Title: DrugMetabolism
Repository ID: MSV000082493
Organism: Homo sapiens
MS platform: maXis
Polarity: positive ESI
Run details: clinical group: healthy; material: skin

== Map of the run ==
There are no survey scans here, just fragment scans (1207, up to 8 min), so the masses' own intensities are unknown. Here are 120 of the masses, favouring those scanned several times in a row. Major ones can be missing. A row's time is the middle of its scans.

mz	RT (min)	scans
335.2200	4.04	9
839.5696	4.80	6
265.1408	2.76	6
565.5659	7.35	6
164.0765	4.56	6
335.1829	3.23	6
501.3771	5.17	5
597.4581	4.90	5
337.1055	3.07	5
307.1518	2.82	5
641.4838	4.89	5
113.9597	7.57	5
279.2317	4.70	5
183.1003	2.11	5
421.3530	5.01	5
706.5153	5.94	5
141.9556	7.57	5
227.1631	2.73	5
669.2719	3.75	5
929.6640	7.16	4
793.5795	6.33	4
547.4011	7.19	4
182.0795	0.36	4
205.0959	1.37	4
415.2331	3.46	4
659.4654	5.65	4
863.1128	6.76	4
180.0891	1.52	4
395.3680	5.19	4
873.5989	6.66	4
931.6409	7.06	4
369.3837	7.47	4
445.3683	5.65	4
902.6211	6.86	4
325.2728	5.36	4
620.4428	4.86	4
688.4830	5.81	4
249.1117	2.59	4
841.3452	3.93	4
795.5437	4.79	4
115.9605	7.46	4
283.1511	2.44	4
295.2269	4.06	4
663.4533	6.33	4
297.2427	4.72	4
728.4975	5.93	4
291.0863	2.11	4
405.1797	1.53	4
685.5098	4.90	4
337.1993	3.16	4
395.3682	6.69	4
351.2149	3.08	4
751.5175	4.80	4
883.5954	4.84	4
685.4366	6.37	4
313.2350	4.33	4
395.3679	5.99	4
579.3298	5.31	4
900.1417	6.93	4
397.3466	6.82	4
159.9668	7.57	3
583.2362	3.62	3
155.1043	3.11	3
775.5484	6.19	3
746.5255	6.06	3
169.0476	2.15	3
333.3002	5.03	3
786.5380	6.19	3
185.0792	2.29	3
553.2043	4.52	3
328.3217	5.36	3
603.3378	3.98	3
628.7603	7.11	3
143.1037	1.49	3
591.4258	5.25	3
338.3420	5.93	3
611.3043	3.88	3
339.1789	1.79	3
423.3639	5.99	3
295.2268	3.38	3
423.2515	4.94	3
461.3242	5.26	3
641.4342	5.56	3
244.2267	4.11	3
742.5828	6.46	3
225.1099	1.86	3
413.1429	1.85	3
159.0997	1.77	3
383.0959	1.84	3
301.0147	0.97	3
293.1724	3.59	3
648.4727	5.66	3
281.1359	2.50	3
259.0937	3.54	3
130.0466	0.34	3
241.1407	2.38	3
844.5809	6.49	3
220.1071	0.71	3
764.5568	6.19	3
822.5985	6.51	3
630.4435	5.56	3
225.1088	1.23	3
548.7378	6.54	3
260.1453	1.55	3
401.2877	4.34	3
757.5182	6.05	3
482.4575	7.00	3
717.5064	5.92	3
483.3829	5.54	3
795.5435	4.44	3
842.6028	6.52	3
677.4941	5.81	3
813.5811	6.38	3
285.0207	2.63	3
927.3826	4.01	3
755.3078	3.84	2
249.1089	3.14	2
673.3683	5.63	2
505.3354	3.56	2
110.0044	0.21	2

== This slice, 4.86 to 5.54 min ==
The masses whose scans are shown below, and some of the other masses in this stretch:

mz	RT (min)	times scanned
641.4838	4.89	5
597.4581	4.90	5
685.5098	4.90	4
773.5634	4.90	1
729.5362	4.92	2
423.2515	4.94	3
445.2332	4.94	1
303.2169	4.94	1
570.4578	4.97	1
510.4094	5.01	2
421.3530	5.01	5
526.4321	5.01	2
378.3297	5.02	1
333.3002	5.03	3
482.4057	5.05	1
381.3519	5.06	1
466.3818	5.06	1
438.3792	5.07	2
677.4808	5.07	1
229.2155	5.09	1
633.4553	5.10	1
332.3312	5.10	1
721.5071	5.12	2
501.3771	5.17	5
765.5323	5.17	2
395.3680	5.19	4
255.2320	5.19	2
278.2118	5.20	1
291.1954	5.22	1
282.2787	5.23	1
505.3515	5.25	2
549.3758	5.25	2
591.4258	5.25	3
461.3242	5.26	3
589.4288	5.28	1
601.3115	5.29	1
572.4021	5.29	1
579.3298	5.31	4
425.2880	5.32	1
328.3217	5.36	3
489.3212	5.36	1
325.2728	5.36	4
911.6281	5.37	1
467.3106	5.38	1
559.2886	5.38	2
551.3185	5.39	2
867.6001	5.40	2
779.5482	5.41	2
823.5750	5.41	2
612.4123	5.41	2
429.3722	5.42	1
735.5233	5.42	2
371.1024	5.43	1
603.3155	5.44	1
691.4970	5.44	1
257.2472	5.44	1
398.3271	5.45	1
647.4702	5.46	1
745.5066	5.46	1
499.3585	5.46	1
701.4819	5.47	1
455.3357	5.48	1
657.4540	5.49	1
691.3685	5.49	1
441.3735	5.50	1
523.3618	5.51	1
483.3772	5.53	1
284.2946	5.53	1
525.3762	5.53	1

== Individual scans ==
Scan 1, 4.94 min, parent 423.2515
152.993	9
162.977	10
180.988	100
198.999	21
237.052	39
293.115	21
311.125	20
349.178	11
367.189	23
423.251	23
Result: [M+H]+ of C20H39O7P, probably dibutyl 2-dibutoxyphosphorylbutanedioate, CCCCOC(=O)CC(C(=O)OCCCC)P(=O)(OCCCC)OCCCC.
Peak assignments:
- 152.993: C3H6O5P+
- 180.988: C4H6O6P+
- 198.999: C4H8O7P+
- 237.052: C8H14O6P+
- 293.115: C12H22O6P+
- 311.125: C12H24O7P+
- 349.178: C16H30O6P+ (C4H10O lost)
- 367.189: C16H32O7P+ (C4H8 lost)
- 423.251: C20H40O7P+ (precursor)
Chance of each structure for C20H39O7P [M+H]+:
- dibutyl 2-dibutoxyphosphorylbutanedioate, CCCCOC(=O)CC(C(=O)OCCCC)P(=O)(OCCCC)OCCCC (0.76)
- something else (0.24)

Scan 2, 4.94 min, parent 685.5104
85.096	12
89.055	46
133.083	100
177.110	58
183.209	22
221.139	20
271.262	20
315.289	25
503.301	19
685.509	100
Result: Likely formula C35H72O12 ([M+H]+, ion C35H73O12+). A better scan would help confirm this.
Peak assignments:
- 177.110: C8H17O4+
- 183.209: C13H27+
- 221.139: C10H21O5+
- 271.262: C17H35O2+
- 315.289: C19H39O3+
- 503.301: C22H47O12+
- 685.509: C35H73O12+ (precursor)
Chance of each structure for C35H72O12 [M+H]+:
- CCCCCCCCCCCCCOCCOCCOCCOCCOCCOCCOCCOCCOCCOCCOCCO (0.25)
- something else (0.75)

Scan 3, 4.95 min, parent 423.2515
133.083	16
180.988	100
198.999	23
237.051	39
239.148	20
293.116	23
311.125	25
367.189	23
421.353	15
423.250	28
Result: [M+H]+ of C20H39O7P, probably dibutyl 2-dibutoxyphosphorylbutanedioate, CCCCOC(=O)CC(C(=O)OCCCC)P(=O)(OCCCC)OCCCC.
Peak assignments:
- 180.988: C4H6O6P+
- 198.999: C4H8O7P+
- 237.051: C8H14O6P+
- 293.116: C12H22O6P+
- 311.125: C12H24O7P+
- 367.189: C16H32O7P+ (C4H8 lost)
- 423.250: C20H40O7P+ (precursor)
Chance of each structure for C20H39O7P [M+H]+:
- dibutyl 2-dibutoxyphosphorylbutanedioate, CCCCOC(=O)CC(C(=O)OCCCC)P(=O)(OCCCC)OCCCC (0.75)
- something else (0.25)

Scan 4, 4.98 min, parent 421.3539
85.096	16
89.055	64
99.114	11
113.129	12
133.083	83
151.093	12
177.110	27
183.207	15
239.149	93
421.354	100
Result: Tentative composition C23H49O6+. A better scan would help confirm this.

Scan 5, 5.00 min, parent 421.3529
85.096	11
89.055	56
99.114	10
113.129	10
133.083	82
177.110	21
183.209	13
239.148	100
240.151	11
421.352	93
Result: The ion is C23H49O6+. A better scan would help confirm this.

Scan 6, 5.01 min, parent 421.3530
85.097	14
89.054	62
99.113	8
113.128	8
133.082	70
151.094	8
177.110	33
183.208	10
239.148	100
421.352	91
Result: The ion is C23H49O6+. A better scan would help confirm this.

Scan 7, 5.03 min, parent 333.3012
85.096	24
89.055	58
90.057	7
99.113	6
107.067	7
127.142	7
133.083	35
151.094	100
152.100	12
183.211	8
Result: Tentative composition C19H41O4+. A better scan would help confirm this. Much of the strong signal is not assigned to this ion.

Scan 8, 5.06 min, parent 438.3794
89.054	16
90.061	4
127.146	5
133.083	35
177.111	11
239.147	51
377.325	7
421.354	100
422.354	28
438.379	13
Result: Likely formula C23H48O6 ([M+NH4]+, ion C23H52NO6+). A better scan would help confirm this.
Peak assignments:
- 127.146: C9H19+
- 239.147: C10H23O6+
- 377.325: C21H45O5+ (C2H7NO lost)
- 421.354: C23H49O6+ (NH3 lost)
- 438.379: C23H52NO6+ (precursor)
Chance of each structure for C23H48O6 [M+NH4]+:
- 2-[2-[2-[2-(2-tridecoxyethoxy)ethoxy]ethoxy]ethoxy]ethanol, CCCCCCCCCCCCCOCCOCCOCCOCCOCCO (0.10)
- CC(C)CCCCCCCCCCOCCOCCOCCOCCOCCO (0.03)
- something else (0.87)

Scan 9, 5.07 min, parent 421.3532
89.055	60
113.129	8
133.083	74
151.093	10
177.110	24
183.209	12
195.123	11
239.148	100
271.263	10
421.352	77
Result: Elutes with scan 8, and the two masses fit one molecule, C23H48O6, as [M+NH4]+ there and [M+H]+ here. So this ion is probably C23H49O6+.
Peak assignments:
- 183.209: C13H27+
- 195.123: C8H19O5+
- 239.148: C10H23O6+
- 271.263: C17H35O2+
- 421.352: C23H49O6+ (precursor)
Chance of each structure for C23H48O6 [M+H]+:
- 2-[2-[2-[2-(2-tridecoxyethoxy)ethoxy]ethoxy]ethoxy]ethanol, CCCCCCCCCCCCCOCCOCCOCCOCCOCCO (0.32)
- CCCCCCCC(CCCCC)OCCOCCOCCOCCOCCO (0.04)
- CCCCCCCCC(CCCC)OCCOCCOCCOCCOCCO (0.04)
- something else (0.60)

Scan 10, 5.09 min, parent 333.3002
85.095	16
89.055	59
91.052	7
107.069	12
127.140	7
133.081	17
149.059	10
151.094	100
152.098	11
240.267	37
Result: Tentative composition C19H41O4+. A better scan would help confirm this.

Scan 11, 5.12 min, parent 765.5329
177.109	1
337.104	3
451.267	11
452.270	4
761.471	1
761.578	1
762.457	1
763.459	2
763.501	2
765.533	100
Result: Tentative composition C42H79NaO8P+. This ion alone may not settle the call.

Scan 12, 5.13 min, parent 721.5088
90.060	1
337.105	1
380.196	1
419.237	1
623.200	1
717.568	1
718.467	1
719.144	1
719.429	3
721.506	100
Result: Tentative composition C36H74NaO12+. This ion alone may not settle the call.

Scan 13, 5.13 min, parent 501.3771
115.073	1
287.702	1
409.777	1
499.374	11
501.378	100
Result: Tentative composition C26H54NaO7+. This ion alone may not settle the call.

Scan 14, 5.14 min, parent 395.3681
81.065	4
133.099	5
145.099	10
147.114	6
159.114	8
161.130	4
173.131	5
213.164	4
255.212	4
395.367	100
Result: Tentative composition C29H47+. A better scan would help confirm this.

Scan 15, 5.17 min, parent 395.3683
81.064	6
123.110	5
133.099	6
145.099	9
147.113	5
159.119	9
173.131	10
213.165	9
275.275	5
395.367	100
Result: Tentative composition C29H47+.

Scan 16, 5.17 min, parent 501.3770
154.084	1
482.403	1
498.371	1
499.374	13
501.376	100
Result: Tentative composition C26H54NaO7+. This ion alone may not settle the call.

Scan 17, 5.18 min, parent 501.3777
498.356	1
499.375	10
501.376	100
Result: Tentative composition C26H54NaO7+. This ion alone may not settle the call.

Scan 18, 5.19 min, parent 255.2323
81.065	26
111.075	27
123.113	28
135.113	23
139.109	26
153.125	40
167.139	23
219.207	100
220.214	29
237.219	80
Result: The ion is C16H31O2+. Much of the strong signal is not assigned to this ion.

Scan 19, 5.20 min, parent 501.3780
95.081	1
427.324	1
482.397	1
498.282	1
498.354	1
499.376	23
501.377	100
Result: Tentative composition C26H54NaO7+. This ion alone may not settle the call.

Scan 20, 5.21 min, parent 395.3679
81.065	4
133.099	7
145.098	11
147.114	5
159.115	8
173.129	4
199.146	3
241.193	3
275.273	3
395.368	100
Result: Tentative composition C29H47+. Likely class: Steroids and steroid derivatives.
Peak assignments:
- 133.099: C10H13+
- 159.115: C12H15+
- 199.146: C15H19+
- 241.193: C18H25+
- 275.273: C20H35+
- 395.368: C29H47+ (precursor)
Chance of each structure:
- Ikshusterol, CCC(CCC(C)C1CCC2C3C(O)C=C4CC(O)CCC4(C)C3CCC12C)C(C)C as [M+H-2H2O]+ (0.19)
- Stigmast-4-ene-3,6-diol, CCC(CCC(C)C1CCC2C3CC(O)C4=CC(O)CCC4(C)C3CCC12C)C(C)C as [M+H-2H2O]+ (0.04)
- CCC(CCC(C)C1CCC2C3C=CC4=CC=CCC4(C)C3CCC12C)C(C)C as [M+H]+ (0.04)
- something else (0.73)

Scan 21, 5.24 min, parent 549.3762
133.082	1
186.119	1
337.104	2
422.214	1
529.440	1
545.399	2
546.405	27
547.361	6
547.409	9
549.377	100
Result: Tentative composition C32H53O7+. A better scan would help confirm this.

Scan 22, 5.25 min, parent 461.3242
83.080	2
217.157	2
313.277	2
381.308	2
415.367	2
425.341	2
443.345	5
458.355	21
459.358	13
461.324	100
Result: Tentative composition C28H45O5+. A better scan would help confirm this.

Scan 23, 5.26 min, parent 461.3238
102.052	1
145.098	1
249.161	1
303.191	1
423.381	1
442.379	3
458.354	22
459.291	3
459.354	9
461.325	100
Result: Tentative composition C28H45O5+. A better scan would help confirm this.

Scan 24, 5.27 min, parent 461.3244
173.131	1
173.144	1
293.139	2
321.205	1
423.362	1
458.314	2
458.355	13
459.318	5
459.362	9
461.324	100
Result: Tentative composition C28H45O5+. A better scan would help confirm this.

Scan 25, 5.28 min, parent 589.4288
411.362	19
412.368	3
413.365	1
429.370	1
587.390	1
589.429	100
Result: Tentatively CCCCCCCCCCCCCCOCCOCCOCCOCCOCCOCCOCCOCCO or a related isomer (C30H62O9, [M+Na]+). This ion alone may not settle the call.

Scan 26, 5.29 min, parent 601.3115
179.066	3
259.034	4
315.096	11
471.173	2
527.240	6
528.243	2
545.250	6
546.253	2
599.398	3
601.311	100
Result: Likely formula C28H51O10P ([M+Na]+, ion C28H51NaO10P+).
Peak assignments:
- 179.066: C8H12NaO3+
- 471.173: C20H33NaO9P+
- 527.240: C24H41NaO9P+ (C4H10O lost)
- 545.250: C24H43NaO10P+ (C4H8 lost)
- 601.311: C28H51NaO10P+ (precursor)

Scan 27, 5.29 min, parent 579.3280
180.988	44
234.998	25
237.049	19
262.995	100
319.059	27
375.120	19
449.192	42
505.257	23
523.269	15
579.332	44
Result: Elutes with scan 26, and the two masses fit one molecule, C28H51O10P, as [M+Na]+ there and [M+H]+ here. The ion is then C28H52O10P+.
Peak assignments:
- 180.988: C4H6O6P+
- 234.998: C7H8O7P+
- 237.049: C8H14O6P+
- 449.192: C20H34O9P+
- 505.257: C24H42O9P+ (C4H10O lost)
- 523.269: C24H44O10P+ (C4H8 lost)
- 579.332: C28H52O10P+ (precursor)

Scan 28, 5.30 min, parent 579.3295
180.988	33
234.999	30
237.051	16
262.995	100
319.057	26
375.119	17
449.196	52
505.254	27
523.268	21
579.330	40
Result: Comes out with scan 26, and together they fit one molecule, C28H51O10P, as [M+Na]+ there and [M+H]+ here. So this ion is probably C28H52O10P+.
Peak assignments:
- 180.988: C4H6O6P+
- 449.196: C20H34O9P+
- 505.254: C24H42O9P+ (C4H10O lost)
- 523.268: C24H44O10P+ (C4H8 lost)
- 579.330: C28H52O10P+ (precursor)

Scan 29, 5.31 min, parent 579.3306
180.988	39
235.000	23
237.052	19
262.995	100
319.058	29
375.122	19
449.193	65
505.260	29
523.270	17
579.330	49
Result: Elutes with scan 26, and together they fit one molecule, C28H51O10P, as [M+Na]+ there and [M+H]+ here. So this ion is probably C28H52O10P+.

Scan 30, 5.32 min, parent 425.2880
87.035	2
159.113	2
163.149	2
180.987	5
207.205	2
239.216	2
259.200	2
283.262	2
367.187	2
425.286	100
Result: Small ions: 163.149 C12H19+.

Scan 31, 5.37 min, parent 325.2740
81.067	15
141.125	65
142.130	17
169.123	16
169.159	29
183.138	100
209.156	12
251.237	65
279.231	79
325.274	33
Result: Likely formula C20H36O3 ([M+H]+, ion C20H37O3+).
Peak assignments:
- 141.125: C9H17O+
- 169.123: C10H17O2+
- 169.159: C11H21O+
- 183.138: C11H19O2+
- 251.237: C17H31O+ (C3H6O2 lost)
- 279.231: C18H31O2+ (C2H6O lost)
- 325.274: C20H37O3+ (precursor)

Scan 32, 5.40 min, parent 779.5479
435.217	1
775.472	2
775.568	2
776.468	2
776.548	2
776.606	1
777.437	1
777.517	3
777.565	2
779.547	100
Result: Not annotated.

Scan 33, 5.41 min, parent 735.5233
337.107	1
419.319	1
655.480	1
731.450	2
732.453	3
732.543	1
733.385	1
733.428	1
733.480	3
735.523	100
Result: Tentative composition C37H76NaO12+. This ion alone may not settle the call.

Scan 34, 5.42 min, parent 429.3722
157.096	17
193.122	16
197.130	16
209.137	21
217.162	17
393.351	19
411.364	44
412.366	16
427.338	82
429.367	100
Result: Tentative composition C29H49O2+.

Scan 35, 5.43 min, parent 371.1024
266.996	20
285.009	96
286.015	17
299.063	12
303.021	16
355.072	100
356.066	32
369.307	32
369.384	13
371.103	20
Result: Reads as siloxane background ion.

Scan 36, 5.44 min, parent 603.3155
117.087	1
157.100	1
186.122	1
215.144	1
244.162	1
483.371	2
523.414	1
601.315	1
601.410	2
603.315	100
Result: Tentative composition C28H51NaO10P+. The selected precursor is its M+2 isotope peak.

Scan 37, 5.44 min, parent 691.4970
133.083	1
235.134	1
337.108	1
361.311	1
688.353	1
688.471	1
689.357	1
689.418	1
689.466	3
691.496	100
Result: Tentative composition C35H72NaO11+. This ion alone may not settle the call.

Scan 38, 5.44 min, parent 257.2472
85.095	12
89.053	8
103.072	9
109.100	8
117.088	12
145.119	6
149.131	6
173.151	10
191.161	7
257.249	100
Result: Likely formula C16H32O2 ([M+H]+, ion C16H33O2+).

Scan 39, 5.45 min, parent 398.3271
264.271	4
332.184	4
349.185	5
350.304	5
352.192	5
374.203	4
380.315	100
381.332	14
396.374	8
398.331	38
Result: Tentative composition C23H44NO4+.
Peak assignments:
- 350.304: C22H40NO2+ (CH4O2 lost)
- 380.315: C23H42NO3+ (H2O lost)

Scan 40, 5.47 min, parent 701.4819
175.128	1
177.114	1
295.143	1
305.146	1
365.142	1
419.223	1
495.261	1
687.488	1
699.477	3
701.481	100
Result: Tentative composition C36H70NaO11+. A better scan would help confirm this.

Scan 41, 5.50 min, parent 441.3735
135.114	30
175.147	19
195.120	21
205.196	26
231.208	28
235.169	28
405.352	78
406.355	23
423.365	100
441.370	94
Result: Likely formula C30H48O2 ([M+H]+, ion C30H49O2+).

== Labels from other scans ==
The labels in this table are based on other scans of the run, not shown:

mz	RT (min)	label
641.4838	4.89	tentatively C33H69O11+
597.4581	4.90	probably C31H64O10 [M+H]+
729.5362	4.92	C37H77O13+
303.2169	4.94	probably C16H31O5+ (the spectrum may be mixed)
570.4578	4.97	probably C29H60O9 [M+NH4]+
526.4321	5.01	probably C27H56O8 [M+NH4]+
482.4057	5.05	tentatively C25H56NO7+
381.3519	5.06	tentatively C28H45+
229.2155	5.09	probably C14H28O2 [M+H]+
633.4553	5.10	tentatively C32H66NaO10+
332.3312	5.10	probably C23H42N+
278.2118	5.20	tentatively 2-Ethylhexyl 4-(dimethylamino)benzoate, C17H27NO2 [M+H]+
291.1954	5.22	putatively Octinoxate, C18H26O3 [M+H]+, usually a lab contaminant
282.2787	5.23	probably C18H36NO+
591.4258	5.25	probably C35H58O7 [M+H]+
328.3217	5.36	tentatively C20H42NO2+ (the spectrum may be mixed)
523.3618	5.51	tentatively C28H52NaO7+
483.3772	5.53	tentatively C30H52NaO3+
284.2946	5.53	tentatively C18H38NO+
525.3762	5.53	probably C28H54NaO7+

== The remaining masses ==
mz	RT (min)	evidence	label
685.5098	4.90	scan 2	probably C35H72O12 [M+H]+
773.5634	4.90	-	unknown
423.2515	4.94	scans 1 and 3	likely dibutyl 2-dibutoxyphosphorylbutanedioate, C20H39O7P [M+H]+, usually a lab contaminant
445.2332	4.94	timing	probably [M+Na]+ of the molecule that gives 423.2515 (likely dibutyl 2-dibutoxyphosphorylbutanedioate), usually a lab contaminant
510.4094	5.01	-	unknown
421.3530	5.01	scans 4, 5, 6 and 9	probably C23H48O6 [M+H]+
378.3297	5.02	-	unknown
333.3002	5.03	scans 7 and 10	tentatively C19H41O4+ (the spectrum may be mixed)
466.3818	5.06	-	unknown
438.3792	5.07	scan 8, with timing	probably [M+NH4]+ of the molecule that gives 421.3530 (C23H48O6)
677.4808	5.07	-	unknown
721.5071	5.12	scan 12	tentatively C36H74NaO12+
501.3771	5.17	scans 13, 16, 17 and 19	tentatively C26H54NaO7+
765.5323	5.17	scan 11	tentatively C42H79NaO8P+
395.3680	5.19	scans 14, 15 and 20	tentatively C29H47+
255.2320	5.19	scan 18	probably C16H31O2+ (the spectrum may be mixed)
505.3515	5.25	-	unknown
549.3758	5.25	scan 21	tentatively C32H53O7+
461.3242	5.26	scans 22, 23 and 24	tentatively C28H45O5+
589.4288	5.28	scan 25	tentatively CCCCCCCCCCCCCCOCCOCCOCCOCCOCCOCCOCCOCCO or an isomer, C30H62O9 [M+Na]+, usually a lab contaminant
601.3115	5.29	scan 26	probably C28H51O10P [M+Na]+
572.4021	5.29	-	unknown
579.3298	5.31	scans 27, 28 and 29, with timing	probably [M+H]+ of the molecule that gives 601.3115 (C28H51O10P)
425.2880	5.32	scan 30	unknown
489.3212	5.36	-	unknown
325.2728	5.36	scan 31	probably C20H36O3 [M+H]+
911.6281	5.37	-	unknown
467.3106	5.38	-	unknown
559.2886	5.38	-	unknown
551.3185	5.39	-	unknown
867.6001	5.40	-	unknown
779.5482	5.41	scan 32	unknown
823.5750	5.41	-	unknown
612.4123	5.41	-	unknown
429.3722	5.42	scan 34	tentatively C29H49O2+
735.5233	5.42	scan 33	tentatively C37H76NaO12+
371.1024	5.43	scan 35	probably a siloxane background ion
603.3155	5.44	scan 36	perhaps an isotope peak of C28H51NaO10P+
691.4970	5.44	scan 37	tentatively C35H72NaO11+
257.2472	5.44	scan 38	probably C16H32O2 [M+H]+
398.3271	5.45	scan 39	tentatively C23H44NO4+
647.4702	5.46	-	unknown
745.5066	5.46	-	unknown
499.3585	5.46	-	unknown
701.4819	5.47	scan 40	tentatively C36H70NaO11+
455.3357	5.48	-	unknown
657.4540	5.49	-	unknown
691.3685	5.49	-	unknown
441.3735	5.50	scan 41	probably C30H48O2 [M+H]+

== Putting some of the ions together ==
- At 4.94 min, 2 masses probably come from one molecule, likely dibutyl 2-dibutoxyphosphorylbutanedioate (C20H39O7P), usually a lab contaminant: 423.2515 [M+H]+ and 445.2332 [M+Na]+.
- At 5.01 min, 2 masses probably come from one molecule, C23H48O6: 421.3530 [M+H]+ and 438.3792 [M+NH4]+.
- At 5.29 min, 2 masses probably come from one molecule, C28H51O10P: 601.3115 [M+Na]+ and 579.3298 [M+H]+.